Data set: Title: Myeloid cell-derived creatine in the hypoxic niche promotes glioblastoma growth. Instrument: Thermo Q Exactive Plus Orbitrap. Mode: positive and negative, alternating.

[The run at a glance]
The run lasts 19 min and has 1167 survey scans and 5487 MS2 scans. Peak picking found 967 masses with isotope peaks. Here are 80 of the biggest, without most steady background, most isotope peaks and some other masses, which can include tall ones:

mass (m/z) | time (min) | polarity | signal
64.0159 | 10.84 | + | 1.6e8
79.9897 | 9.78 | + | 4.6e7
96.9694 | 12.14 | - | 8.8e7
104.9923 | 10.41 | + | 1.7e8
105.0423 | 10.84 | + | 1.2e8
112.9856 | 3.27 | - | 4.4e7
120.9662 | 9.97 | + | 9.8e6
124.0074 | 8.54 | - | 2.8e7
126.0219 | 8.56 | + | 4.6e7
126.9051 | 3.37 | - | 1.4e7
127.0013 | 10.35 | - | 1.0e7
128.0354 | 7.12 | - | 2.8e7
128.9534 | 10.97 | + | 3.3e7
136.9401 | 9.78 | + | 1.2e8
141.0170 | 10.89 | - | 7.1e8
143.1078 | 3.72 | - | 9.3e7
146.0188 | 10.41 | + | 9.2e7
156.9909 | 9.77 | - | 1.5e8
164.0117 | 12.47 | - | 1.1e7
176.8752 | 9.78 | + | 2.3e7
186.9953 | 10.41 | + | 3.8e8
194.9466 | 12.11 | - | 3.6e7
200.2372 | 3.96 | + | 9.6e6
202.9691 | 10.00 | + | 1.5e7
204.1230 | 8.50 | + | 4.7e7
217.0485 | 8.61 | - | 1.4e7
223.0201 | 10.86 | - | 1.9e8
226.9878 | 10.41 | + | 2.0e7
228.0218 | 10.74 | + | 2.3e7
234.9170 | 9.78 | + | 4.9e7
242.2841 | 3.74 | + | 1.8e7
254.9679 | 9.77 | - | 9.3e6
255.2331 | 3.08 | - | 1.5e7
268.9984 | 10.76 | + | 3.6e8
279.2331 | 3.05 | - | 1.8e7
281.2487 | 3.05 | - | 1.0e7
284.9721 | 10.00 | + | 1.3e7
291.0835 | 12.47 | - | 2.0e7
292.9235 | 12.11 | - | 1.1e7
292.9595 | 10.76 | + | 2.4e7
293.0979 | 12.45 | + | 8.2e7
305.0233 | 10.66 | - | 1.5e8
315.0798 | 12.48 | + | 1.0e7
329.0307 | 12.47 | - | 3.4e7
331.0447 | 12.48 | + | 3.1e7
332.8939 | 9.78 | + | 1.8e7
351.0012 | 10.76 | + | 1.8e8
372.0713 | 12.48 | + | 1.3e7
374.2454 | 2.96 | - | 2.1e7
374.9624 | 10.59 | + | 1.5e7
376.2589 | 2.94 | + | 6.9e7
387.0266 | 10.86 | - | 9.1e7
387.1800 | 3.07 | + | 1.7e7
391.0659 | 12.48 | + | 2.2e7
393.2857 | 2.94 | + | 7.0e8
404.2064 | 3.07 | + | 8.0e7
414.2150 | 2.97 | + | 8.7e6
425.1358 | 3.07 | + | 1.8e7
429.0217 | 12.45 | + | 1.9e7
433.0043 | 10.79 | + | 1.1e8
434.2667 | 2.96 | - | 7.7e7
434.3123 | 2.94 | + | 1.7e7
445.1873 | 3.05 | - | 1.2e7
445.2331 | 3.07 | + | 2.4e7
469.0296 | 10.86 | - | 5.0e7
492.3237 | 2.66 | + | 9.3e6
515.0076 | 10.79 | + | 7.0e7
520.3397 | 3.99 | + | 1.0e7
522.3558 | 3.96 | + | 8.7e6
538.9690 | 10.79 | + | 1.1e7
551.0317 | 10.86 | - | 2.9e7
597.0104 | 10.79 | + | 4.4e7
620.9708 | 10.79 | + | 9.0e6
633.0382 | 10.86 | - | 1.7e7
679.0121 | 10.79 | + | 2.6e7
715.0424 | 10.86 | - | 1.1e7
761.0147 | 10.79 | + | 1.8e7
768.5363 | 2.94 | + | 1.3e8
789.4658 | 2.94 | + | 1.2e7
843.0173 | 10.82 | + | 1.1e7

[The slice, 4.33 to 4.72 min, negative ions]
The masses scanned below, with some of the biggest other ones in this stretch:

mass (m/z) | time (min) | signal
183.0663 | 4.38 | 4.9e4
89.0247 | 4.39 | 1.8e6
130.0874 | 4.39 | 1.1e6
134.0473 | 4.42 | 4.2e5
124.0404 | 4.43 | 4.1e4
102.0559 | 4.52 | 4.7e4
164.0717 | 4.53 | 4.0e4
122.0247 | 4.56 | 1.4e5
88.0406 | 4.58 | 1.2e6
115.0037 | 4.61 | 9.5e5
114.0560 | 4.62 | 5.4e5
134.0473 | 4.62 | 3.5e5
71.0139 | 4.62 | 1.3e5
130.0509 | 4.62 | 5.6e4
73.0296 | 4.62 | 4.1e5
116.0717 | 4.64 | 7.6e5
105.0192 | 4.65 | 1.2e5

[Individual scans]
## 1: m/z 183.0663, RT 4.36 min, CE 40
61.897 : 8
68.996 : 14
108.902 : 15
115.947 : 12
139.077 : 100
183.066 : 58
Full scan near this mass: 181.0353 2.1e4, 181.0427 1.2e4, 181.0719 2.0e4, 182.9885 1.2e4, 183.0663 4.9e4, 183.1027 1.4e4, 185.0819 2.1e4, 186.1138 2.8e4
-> Composition C9H11O4-; not identified further. (p = 0.99).
Peak formulas, by exact mass:
  139.077 C8H11O2- (CO2 lost)
  183.066 precursor

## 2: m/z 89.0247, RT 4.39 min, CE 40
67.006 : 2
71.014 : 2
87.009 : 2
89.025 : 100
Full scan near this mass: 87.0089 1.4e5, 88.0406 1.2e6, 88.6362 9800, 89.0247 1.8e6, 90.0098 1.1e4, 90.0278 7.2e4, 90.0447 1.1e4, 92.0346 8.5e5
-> Ion C3H5O3-, likely [M-H]- of C3H6O3; structure open.

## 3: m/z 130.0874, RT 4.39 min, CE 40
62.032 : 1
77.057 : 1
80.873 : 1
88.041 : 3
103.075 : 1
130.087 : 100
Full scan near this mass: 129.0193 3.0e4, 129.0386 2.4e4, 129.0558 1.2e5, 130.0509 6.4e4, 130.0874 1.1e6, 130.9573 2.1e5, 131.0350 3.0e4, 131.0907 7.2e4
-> Composition C6H12NO2-; not identified further.

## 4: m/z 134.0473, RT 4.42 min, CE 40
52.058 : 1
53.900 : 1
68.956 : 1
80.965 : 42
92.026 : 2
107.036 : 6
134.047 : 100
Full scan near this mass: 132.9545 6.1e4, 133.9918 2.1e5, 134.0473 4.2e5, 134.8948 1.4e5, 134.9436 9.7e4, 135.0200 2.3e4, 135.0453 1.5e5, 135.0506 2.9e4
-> Composition C5H4N5-; not identified further.

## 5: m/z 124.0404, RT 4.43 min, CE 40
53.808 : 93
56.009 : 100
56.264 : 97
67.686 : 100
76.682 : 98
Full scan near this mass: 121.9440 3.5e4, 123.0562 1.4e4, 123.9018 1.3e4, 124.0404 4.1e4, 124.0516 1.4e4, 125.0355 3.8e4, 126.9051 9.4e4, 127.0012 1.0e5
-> Composition C6H6NO2-; not identified further. This scan alone may not settle the call. Much of the strong signal is not assigned to this ion.

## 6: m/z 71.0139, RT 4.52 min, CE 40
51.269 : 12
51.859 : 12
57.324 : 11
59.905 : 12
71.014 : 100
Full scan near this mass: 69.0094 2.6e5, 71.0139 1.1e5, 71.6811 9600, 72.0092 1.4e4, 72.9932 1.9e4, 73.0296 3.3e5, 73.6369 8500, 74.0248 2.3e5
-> Composition C3H3O2-; not identified further. Possibly formed in the source.

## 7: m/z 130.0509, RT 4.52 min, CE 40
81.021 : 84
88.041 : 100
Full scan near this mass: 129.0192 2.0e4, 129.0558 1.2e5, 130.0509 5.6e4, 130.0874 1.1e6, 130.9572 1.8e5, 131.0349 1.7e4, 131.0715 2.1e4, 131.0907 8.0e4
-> Composition C5H8NO3-; not identified further. This scan alone may not settle the call. (p = 0.98) The spectrum may be mixed.
Peak formulas, by exact mass:
  88.041 C3H6NO2- (C2H2O lost)

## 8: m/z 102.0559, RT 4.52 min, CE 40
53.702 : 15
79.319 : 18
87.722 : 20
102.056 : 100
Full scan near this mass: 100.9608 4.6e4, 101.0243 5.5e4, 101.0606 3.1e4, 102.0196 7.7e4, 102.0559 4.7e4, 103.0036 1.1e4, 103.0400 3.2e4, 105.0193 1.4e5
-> Composition C4H8NO2-; not identified further. This scan alone may not settle the call. The spectrum may be mixed.

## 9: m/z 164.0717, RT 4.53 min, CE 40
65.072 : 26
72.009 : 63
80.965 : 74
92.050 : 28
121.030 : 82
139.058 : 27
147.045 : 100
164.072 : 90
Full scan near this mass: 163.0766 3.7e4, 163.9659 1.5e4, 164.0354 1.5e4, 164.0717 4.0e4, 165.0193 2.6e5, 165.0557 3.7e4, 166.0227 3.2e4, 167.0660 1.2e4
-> Likely Phenylalanine, NC(Cc1ccccc1)C(=O)O or a close isomer (C9H11NO2, [M-H]-). (p = 0.84).
Peak formulas, by exact mass:
  72.009 C2H2NO2- (C7H8 lost)
  92.050 C6H6N- (C3H4O2 lost)
  121.030 C7H5O2- (C2H5N lost)
  147.045 C9H7O2- (NH3 lost)
  164.072 precursor
Structure candidates for C9H11NO2 [M-H]-, most likely first:
  Phenylalanine, NC(Cc1ccccc1)C(=O)O, p=45%
  something else, p=55%

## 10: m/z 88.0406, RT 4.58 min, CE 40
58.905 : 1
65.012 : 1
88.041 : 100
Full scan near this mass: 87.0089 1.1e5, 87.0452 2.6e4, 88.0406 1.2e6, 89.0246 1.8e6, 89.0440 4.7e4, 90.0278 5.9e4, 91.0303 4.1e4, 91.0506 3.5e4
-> Composition C3H6NO2-; not identified further. This scan alone may not settle the call.

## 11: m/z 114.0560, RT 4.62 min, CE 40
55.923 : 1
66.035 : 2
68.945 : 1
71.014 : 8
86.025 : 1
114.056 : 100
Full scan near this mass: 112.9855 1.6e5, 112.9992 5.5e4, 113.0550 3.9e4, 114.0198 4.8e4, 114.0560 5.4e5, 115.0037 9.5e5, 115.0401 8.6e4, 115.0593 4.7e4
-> Ion C5H8NO2-, likely [M-H]- of C5H9NO2; structure open. (p = 0.90).
Peak formulas, by exact mass:
  66.035 C4H4N- (CH4O2 lost)
  71.014 C3H3O2- (C2H5N lost)
  86.025 C3H4NO2- (C2H4 lost)
  114.056 precursor
Structure candidates for C5H9NO2 [M-H]-, most likely first:
  2-aminocyclobutane-1-carboxylic acid, NC1CCC1C(=O)O, p=14%
  something else, p=86%

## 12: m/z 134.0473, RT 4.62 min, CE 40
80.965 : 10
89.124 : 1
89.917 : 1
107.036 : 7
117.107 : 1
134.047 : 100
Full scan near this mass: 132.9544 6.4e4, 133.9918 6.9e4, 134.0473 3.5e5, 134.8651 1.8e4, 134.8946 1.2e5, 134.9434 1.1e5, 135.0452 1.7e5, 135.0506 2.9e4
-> Ion formula probably C5H4N5-.

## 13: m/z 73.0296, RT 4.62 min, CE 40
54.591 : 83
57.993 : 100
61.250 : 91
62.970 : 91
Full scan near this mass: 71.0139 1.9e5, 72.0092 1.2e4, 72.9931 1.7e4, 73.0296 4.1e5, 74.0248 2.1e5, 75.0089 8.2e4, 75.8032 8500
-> Composition C3H5O2-; not identified further. Possibly formed in the source. Much of the strong signal is not assigned to this ion.

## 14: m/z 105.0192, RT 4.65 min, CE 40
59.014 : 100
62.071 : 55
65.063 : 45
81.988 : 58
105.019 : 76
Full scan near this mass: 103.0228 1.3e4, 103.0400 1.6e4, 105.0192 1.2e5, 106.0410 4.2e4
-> Composition C3H5O4-; not identified further.

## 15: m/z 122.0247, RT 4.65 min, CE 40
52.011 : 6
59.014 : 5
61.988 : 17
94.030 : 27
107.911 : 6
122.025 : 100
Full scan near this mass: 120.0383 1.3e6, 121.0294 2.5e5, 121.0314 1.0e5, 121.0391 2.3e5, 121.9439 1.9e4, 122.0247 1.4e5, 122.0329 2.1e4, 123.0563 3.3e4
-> Composition C6H4NO2-; not identified further.

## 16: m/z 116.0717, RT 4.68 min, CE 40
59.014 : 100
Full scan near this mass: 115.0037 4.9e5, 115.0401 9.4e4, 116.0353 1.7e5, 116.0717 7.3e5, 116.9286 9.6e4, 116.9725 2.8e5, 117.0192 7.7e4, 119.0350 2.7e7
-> Composition C5H10NO2-; not identified further. (p = 1.00).
Peak formulas, by exact mass:
  59.014 C2H3O2- (C3H7N lost)

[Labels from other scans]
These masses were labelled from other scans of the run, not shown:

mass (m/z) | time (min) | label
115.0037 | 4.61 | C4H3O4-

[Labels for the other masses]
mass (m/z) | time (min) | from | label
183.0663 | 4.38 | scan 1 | C9H11O4-
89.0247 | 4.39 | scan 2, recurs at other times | probably C3H6O3 [M-H]- (perhaps background, or a peak's tail)
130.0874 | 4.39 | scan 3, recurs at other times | probably C6H12NO2- (perhaps background, or a peak's tail)
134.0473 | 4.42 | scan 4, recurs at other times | probably C5H4N5- (perhaps background, or a peak's tail)
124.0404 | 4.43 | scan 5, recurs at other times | probably C6H6NO2- (the spectrum may be mixed) (perhaps background, or a peak's tail)
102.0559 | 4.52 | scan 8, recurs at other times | probably C4H8NO2- (the spectrum may be mixed) (perhaps background, or a peak's tail)
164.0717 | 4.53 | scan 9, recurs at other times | likely Phenylalanine or an isomer, C9H11NO2 [M-H]- (perhaps background, or a peak's tail)
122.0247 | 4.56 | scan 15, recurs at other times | probably C6H4NO2- (perhaps background, or a peak's tail)
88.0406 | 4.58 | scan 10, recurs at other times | probably C3H6NO2- (perhaps background, or a peak's tail)
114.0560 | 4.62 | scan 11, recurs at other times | probably C5H9NO2 [M-H]- (perhaps background, or a peak's tail)
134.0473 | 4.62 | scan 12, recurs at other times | tentatively C5H4N5- (perhaps background, or a peak's tail)
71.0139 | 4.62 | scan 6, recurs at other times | probably C3H3O2- (perhaps background, or a peak's tail)
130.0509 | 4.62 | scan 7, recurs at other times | probably C5H8NO3- (the spectrum may be mixed) (perhaps background, or a peak's tail)
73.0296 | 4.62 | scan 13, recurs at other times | probably C3H5O2- (the spectrum may be mixed) (perhaps background, or a peak's tail)
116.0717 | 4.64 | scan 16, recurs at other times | C5H10NO2- (perhaps background, or a peak's tail)
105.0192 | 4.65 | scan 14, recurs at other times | probably C3H5O4- (perhaps background, or a peak's tail)